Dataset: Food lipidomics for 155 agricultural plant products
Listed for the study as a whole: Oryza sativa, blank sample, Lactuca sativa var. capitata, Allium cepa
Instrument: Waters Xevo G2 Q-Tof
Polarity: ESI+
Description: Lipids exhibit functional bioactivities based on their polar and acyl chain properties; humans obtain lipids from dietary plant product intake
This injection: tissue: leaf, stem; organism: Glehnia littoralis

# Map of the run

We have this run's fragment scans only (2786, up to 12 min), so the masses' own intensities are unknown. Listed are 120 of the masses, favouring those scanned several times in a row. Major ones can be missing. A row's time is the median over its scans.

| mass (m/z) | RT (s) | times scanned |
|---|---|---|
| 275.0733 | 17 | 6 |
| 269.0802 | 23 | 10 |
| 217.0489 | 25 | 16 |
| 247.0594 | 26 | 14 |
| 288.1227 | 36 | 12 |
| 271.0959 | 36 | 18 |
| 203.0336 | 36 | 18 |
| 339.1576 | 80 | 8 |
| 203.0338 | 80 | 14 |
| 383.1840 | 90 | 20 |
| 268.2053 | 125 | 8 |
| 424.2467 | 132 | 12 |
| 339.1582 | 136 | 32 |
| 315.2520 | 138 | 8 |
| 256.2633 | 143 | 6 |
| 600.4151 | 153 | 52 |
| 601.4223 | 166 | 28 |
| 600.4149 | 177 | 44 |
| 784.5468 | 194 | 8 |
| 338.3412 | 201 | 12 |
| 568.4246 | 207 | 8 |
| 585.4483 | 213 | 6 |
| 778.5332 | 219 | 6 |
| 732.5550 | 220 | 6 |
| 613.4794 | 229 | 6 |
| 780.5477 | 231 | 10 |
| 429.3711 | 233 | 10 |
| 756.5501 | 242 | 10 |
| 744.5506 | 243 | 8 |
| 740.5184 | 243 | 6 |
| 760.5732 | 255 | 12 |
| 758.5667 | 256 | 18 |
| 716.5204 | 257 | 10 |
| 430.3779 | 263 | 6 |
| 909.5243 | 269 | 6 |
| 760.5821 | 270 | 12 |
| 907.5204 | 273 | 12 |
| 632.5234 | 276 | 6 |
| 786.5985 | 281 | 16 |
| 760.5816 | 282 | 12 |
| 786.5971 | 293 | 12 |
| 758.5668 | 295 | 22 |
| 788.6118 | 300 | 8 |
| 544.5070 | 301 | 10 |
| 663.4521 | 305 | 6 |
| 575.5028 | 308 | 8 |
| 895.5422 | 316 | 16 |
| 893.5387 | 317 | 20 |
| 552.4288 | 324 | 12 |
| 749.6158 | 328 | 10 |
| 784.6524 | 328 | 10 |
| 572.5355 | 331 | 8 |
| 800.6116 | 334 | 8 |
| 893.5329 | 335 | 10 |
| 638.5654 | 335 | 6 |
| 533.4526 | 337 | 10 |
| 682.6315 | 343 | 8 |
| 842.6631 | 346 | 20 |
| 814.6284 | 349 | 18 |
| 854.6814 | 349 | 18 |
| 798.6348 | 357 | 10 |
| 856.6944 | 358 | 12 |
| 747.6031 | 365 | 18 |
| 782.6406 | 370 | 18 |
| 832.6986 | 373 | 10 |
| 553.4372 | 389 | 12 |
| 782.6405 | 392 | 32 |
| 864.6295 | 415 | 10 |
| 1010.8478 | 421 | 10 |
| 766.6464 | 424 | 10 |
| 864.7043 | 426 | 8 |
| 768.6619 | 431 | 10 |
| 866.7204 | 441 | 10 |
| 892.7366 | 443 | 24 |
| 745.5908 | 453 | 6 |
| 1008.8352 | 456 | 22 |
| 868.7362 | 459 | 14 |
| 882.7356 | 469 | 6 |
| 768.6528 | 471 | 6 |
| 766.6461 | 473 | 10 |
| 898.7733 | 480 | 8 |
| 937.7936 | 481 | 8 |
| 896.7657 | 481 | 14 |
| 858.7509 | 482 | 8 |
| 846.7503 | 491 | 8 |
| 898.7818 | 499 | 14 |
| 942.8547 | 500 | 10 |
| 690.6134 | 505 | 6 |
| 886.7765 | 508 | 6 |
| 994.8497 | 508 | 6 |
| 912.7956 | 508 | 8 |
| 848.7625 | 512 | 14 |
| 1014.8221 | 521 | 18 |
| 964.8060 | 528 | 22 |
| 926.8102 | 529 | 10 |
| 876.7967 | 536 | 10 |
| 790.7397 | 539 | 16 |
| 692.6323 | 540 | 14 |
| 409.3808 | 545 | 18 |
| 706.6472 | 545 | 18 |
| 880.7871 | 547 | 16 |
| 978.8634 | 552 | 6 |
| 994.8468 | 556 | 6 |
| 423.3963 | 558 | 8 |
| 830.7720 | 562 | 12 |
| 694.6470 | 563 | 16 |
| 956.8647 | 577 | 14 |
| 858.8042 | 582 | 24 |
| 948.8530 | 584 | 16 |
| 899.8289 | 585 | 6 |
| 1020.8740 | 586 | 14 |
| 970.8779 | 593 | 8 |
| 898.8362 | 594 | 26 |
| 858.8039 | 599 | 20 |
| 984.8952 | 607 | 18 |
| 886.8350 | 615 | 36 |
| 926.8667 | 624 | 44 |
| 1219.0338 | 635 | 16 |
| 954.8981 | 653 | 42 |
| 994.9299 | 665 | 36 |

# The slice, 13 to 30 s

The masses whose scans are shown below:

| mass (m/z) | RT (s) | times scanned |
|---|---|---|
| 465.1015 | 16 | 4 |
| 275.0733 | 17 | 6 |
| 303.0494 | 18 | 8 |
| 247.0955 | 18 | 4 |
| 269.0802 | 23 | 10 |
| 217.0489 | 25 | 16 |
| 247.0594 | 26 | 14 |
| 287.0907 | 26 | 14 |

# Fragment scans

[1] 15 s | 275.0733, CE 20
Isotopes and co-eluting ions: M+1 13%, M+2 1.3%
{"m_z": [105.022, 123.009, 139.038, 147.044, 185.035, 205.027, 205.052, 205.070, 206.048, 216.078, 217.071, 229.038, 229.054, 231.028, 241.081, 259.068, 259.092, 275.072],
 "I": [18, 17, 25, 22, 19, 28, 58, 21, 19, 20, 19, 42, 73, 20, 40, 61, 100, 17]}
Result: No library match. Formula: undetermined.

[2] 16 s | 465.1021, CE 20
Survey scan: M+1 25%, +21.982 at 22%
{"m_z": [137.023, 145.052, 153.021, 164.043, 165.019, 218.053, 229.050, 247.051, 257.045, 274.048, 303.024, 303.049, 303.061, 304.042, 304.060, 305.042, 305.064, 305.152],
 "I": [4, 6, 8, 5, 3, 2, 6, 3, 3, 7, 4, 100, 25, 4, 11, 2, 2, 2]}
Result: The ion is C21H21O12+. Estimated probability 1.00. Likely class: Flavonoids.
Fragment ions:
229.050 C13H9O4+
303.049 C15H11O7+

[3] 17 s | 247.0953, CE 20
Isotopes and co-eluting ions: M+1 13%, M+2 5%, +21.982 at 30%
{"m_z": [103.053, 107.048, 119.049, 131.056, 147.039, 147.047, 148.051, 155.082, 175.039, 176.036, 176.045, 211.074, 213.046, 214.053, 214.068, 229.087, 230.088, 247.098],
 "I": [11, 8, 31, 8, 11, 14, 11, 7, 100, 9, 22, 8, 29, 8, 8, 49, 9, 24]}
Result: The ion is C14H15O4+. Estimated probability 0.99. Likely class: Coumarins and derivatives.
Fragment ions:
107.048 C7H7O+
119.049 C8H7O+
148.051 C9H8O2+•
175.039 C10H7O3+
176.045 C10H8O3+•
211.074 C14H11O2+
229.087 C14H13O3+
247.098 C14H15O4+ precursor

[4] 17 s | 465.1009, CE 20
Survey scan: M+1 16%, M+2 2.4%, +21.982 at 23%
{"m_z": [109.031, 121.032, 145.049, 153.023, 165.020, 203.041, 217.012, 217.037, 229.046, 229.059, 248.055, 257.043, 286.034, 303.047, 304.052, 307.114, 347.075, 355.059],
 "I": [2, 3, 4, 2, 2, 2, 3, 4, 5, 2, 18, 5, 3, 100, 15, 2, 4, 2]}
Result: The ion is C21H21O12+. Estimated probability 1.00. Likely class: Flavonoids.
Fragment ions:
145.049 C6H9O4+
257.043 C14H9O5+
303.047 C15H11O7+
347.075 C17H15O8+

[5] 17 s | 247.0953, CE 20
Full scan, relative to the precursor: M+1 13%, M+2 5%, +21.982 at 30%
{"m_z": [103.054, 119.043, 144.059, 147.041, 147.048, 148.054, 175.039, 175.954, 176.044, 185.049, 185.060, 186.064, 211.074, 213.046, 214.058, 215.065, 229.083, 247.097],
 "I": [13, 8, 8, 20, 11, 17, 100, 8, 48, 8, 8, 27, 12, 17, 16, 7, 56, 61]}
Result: [M+H]+ of C14H14O4; a weak lead is Marmesin, CC(C)(O)C1Cc2cc3ccc(=O)oc3cc2O1 or something close to it.

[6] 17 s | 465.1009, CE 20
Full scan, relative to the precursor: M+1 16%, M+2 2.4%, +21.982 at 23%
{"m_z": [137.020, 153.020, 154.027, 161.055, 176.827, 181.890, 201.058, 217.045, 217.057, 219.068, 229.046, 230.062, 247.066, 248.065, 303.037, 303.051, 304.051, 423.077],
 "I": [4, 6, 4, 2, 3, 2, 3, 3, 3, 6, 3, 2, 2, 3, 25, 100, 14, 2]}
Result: The ion is C21H21O12+. Estimated probability 0.98. Likely class: Flavonoids. A better scan would help confirm this.
Fragment ions:
303.051 C15H11O7+

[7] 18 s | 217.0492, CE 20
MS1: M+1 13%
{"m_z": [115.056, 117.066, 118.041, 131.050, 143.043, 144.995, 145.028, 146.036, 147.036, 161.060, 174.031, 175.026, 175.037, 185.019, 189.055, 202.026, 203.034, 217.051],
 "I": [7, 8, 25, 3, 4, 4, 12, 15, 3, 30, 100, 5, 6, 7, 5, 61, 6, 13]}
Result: The ion is C12H9O4+. Estimated probability 1.00. Likely class: Coumarins and derivatives.
Fragment ions:
118.041 C8H6O+•
145.028 C9H5O2+
146.036 C9H6O2+•
161.060 C10H9O2+
174.031 C10H6O3+•
189.055 C11H9O3+
202.026 C11H6O4+•
203.034 C11H7O4+
217.051 C12H9O4+ precursor

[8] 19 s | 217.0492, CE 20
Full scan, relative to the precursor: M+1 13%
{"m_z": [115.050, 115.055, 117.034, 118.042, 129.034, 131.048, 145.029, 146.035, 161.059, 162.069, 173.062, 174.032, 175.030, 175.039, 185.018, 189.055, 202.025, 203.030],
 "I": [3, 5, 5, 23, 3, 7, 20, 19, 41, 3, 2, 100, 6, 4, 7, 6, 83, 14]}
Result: The ion is C12H9O4+. Estimated probability 1.00. Likely class: Coumarins and derivatives.
Fragment ions:
117.034 C8H5O+
118.042 C8H6O+•
131.048 C9H7O+
146.035 C9H6O2+•
161.059 C10H9O2+
174.032 C10H6O3+•
175.039 C10H7O3+
189.055 C11H9O3+
202.025 C11H6O4+•

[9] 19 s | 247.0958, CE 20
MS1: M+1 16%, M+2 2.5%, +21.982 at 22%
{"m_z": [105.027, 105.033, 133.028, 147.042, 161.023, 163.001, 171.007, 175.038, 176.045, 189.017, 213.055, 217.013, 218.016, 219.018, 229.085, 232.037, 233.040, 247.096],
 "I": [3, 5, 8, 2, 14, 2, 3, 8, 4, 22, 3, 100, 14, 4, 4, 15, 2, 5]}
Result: Likely formula C14H14O4 ([M+H]+, ion C14H15O4+). Some main peaks are unassigned, so the spectrum may be mixed.

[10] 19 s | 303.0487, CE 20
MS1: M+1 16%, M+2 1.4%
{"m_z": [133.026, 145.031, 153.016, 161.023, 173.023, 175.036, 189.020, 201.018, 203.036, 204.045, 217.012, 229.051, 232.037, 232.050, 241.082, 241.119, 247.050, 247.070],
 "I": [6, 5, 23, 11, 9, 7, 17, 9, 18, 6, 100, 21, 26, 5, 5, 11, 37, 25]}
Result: The ion is C15H11O7+. May be an in-source fragment. Estimated probability 0.97.
Fragment ions:
161.023 C9H5O3+
229.051 C13H9O4+
232.037 C12H8O5+•

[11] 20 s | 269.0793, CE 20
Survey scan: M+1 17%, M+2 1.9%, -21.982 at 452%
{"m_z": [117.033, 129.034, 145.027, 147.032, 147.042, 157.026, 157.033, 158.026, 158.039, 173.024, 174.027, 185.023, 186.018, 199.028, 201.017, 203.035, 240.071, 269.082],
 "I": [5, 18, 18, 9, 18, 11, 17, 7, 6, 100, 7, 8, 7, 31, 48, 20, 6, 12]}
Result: The ion is C16H13O4+. Estimated probability 1.00. Likely class: Coumarins and derivatives.
Fragment ions:
117.033 C8H5O+
129.034 C9H5O+
269.082 C16H13O4+ precursor
Structure candidates, most likely first:
0.26 Heraclenol, CC(C)(O)C(O)COc1c2occc2cc2ccc(=O)oc12 as [M+H-2H2O]+
0.09 HY-N3480, C=C(C)C(O)COc1c2occc2cc2ccc(=O)oc12 as [M+H-H2O]+
0.08 Heraclenin, CC1(C)OC1COc1c2occc2cc2ccc(=O)oc12 as [M+H-H2O]+
0.57 something else

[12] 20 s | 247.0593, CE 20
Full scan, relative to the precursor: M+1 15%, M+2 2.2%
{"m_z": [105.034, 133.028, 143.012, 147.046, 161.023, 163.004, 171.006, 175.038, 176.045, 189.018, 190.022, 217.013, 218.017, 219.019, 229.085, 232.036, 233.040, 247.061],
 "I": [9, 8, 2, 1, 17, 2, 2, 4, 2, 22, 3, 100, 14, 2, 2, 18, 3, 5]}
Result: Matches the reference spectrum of Isopimpinellin. Formula C13H10O5, ion [M+H]+, structure COc1c2ccoc2c(OC)c2oc(=O)ccc12. Isomers are not excluded. Belongs to Phenylpropanoids and polyketides / Coumarins and derivatives.
Fragment ions:
105.034 C7H5O+
133.028 C8H5O2+
161.023 C9H5O3+
232.036 C12H8O5+•
247.061 C13H11O5+ precursor

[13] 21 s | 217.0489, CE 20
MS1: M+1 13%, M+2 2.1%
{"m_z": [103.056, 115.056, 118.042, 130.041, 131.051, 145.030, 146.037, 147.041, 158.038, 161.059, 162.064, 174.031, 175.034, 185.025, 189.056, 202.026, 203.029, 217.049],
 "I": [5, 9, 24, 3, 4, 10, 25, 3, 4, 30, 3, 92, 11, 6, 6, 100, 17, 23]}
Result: The ion is C12H9O4+. Estimated probability 1.00. Likely class: Coumarins and derivatives.
Fragment ions:
118.042 C8H6O+•
146.037 C9H6O2+•
161.059 C10H9O2+
174.031 C10H6O3+•
202.026 C11H6O4+•
217.049 C12H9O4+ precursor

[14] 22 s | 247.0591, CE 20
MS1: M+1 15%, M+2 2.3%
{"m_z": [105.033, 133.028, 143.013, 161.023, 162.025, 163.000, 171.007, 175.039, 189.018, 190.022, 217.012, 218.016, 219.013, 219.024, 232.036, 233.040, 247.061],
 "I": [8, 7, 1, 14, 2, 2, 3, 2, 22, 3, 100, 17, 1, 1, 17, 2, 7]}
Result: Neutral formula C13H10O5 ([M+H]+); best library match Isopimpinellin, SMILES COc1c2ccoc2c(OC)c2oc(=O)ccc12. Compound class: Phenylpropanoids and polyketides > Coumarins and derivatives.
Fragment ions:
105.033 C7H5O+
133.028 C8H5O2+
161.023 C9H5O3+
232.036 C12H8O5+•
247.061 C13H11O5+ precursor

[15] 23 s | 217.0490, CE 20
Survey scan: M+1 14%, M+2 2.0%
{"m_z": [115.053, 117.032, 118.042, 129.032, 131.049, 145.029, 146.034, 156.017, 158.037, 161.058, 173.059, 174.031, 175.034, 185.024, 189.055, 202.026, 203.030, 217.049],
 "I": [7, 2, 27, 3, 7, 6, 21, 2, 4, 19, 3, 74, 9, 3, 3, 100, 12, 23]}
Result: The ion is C12H9O4+. Estimated probability 1.00. Likely class: Coumarins and derivatives.
Fragment ions:
115.053 C9H7+
118.042 C8H6O+•
131.049 C9H7O+
145.029 C9H5O2+
174.031 C10H6O3+•
202.026 C11H6O4+•
217.049 C12H9O4+ precursor

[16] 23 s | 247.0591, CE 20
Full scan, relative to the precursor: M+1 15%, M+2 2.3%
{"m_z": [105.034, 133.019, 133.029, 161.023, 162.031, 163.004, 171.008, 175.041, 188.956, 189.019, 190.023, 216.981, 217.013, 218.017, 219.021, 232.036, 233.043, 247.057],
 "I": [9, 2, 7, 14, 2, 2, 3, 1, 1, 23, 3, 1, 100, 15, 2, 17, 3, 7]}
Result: Neutral formula C13H10O5 ([M+H]+); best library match Isopimpinellin, SMILES COc1c2ccoc2c(OC)c2oc(=O)ccc12. Compound class: Phenylpropanoids and polyketides / Coumarins and derivatives.
Fragment ions:
105.034 C7H5O+
133.029 C8H5O2+
161.023 C9H5O3+
232.036 C12H8O5+•
233.043 C12H9O5+

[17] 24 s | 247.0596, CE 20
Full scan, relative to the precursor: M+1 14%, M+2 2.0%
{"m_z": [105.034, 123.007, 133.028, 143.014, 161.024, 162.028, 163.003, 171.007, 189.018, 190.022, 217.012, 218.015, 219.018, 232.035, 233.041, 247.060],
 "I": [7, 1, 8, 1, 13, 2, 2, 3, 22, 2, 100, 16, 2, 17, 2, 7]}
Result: C13H10O5, seen as [M+H]+. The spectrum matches Isopimpinellin, COc1c2ccoc2c(OC)c2oc(=O)ccc12 (MSI level 2). (Coumarins and derivatives).
Fragment ions:
105.034 C7H5O+
133.028 C8H5O2+
161.024 C9H5O3+
232.035 C12H8O5+•
247.060 C13H11O5+ precursor

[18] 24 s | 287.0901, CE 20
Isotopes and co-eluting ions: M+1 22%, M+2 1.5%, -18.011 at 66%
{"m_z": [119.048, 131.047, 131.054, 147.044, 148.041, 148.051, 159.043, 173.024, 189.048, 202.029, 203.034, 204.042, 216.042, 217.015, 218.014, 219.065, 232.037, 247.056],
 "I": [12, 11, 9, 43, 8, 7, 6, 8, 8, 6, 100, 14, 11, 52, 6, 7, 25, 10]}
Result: The ion is C16H15O5+. Estimated probability 0.99. Likely class: Coumarins and derivatives.
Fragment ions:
147.044 C9H7O2+
159.043 C10H7O2+
203.034 C11H7O4+
204.042 C11H8O4+•
216.042 C12H8O4+•
219.065 C12H11O4+
232.037 C12H8O5+•
Structure candidates for C16H14O5 [M+H]+, most likely first:
0.10 Oxypeucedanin, CC1(C)OC1COc1c2ccoc2cc2oc(=O)ccc12
0.06 Pabulenol, C=C(C)C(O)COc1c2ccoc2cc2oc(=O)ccc12
0.05 Heraclenin, CC1(C)OC1COc1c2occc2cc2ccc(=O)oc12
0.79 something else

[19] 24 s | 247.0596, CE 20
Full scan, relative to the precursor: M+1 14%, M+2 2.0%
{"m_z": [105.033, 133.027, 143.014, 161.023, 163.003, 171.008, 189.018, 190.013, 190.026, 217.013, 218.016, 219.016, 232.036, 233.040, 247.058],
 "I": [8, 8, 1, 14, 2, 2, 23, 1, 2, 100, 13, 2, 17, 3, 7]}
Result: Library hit: Isopimpinellin; C13H10O5; [M+H]+; COc1c2ccoc2c(OC)c2oc(=O)ccc12. Compound class: Coumarins and derivatives.
Fragment ions:
105.033 C7H5O+
133.027 C8H5O2+
161.023 C9H5O3+
232.036 C12H8O5+•
247.058 C13H11O5+ precursor

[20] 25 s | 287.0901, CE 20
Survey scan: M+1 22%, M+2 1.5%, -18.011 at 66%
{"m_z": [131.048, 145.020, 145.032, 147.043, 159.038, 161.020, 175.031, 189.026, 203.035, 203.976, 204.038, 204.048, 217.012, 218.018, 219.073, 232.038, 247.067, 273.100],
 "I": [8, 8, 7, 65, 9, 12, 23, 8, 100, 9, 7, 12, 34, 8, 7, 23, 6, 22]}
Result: Likely formula C16H14O5 ([M+H]+, ion C16H15O5+). Estimated probability 0.91. Likely class: Coumarins and derivatives.
Fragment ions:
131.048 C9H7O+
147.043 C9H7O2+
203.035 C11H7O4+
232.038 C12H8O5+•
Structure candidates for C16H14O5 [M+H]+, most likely first:
0.28 Oxypeucedanin, CC1(C)OC1COc1c2ccoc2cc2oc(=O)ccc12
0.10 Heraclenin, CC1(C)OC1COc1c2occc2cc2ccc(=O)oc12
0.62 something else

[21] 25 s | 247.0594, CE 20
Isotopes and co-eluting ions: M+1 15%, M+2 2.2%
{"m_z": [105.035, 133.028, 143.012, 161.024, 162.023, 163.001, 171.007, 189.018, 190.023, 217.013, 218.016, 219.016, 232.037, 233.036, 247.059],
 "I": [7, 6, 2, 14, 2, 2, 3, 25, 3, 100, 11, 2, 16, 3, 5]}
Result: Neutral formula C13H10O5 ([M+H]+); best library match Isopimpinellin, SMILES COc1c2ccoc2c(OC)c2oc(=O)ccc12. Compound class: Phenylpropanoids and polyketides > Coumarins and derivatives.
Fragment ions:
133.028 C8H5O2+
161.024 C9H5O3+
232.037 C12H8O5+•
247.059 C13H11O5+ precursor

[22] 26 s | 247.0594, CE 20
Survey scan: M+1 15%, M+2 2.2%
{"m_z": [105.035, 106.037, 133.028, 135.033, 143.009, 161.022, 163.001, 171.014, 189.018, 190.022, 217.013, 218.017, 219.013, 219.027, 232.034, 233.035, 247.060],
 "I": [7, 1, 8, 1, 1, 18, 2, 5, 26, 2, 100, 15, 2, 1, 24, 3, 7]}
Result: Isopimpinellin, C13H10O5, [M+H]+, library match (level 2). SMILES c12ccc(=O)oc1c(OC)c1occc1c2OC. Belongs to Phenylpropanoids and polyketides / Coumarins and derivatives.
Fragment ions:
133.028 C8H5O2+
247.060 C13H11O5+ precursor

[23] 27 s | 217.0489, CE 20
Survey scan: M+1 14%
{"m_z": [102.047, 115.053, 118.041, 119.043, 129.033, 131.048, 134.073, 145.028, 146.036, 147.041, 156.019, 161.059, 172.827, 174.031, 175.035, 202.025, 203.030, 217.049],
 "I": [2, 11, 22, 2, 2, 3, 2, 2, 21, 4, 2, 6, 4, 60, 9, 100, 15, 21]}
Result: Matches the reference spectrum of Bergapten. Formula C12H8O4, ion [M+H]+, structure COc1c2ccoc2cc2oc(=O)ccc12. Alternative with the same formula: methoxsalen (COc1c2occc2cc2ccc(=O)oc12). Belongs to Phenylpropanoids and polyketides > Coumarins and derivatives.
Fragment ions:
115.053 C9H7+
118.041 C8H6O+•
129.033 C9H5O+
131.048 C9H7O+
145.028 C9H5O2+
146.036 C9H6O2+•
174.031 C10H6O3+•
202.025 C11H6O4+•
217.049 C12H9O4+ precursor

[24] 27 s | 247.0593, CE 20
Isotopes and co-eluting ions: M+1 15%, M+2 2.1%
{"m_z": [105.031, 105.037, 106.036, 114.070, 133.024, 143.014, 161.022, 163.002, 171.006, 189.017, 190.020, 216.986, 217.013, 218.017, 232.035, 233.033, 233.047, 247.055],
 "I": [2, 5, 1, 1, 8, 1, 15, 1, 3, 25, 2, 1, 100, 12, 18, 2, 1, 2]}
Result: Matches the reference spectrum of Isopimpinellin. Formula C13H10O5, ion [M+H]+, structure COc1c2ccoc2c(OC)c2oc(=O)ccc12. Class: Phenylpropanoids and polyketides > Coumarins and derivatives.
Fragment ions:
161.022 C9H5O3+
232.035 C12H8O5+•

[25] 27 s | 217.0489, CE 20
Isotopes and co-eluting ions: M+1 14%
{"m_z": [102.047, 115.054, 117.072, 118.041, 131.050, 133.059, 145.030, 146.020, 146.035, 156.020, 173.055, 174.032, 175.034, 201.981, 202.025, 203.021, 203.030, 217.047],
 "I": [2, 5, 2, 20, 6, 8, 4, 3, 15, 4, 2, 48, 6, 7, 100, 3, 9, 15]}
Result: Level 2: Bergapten | C12H8O4 | [M+H]+ | COc1c2ccoc2cc2oc(=O)ccc12 Ambiguous: methoxsalen (COc1c2occc2cc2ccc(=O)oc12) fits too. Class: Coumarins and derivatives.
Fragment ions:
115.054 C9H7+
118.041 C8H6O+•
131.050 C9H7O+
146.035 C9H6O2+•
174.032 C10H6O3+•
202.025 C11H6O4+•
217.047 C12H9O4+ precursor

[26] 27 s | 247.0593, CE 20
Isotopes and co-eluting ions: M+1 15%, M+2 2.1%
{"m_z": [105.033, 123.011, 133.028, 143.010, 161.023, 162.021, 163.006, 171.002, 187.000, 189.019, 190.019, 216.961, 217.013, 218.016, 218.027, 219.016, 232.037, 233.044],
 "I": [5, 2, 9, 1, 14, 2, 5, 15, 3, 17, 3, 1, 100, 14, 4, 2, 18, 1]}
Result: Level 2: Isopimpinellin | C13H10O5 | [M+H]+ | COc1c2ccoc2c(OC)c2oc(=O)ccc12. Compound class: Coumarins and derivatives.
Fragment ions:
105.033 C7H5O+
133.028 C8H5O2+
161.023 C9H5O3+
232.037 C12H8O5+•
233.044 C12H9O5+

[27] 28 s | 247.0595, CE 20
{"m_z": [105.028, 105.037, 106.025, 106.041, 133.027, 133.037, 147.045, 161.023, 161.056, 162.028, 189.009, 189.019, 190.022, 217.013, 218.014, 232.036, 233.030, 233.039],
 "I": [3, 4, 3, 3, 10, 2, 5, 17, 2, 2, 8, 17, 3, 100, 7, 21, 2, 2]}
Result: Putatively Isopimpinellin (C13H10O5, [M+H]+): COc1c2ccoc2c(OC)c2oc(=O)ccc12. Compound class: Coumarins and derivatives.
Fragment ions:
133.027 C8H5O2+
161.023 C9H5O3+
232.036 C12H8O5+•

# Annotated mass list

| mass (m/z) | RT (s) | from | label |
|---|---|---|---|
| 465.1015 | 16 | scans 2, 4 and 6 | C21H21O12+ |
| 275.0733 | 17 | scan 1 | unassigned |
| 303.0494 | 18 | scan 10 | probably C15H11O7+ |
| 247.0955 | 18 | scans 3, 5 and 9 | tentatively Marmesin or an isomer, C14H14O4 [M+H]+ |
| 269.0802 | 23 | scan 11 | C16H13O4+ |
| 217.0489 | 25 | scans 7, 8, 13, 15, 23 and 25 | putatively Bergapten or an isomer, C12H8O4 [M+H]+ |
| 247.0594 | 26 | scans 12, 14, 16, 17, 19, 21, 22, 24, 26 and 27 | putatively Isopimpinellin, C13H10O5 [M+H]+ |
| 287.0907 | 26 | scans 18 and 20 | probably C16H14O5 [M+H]+ |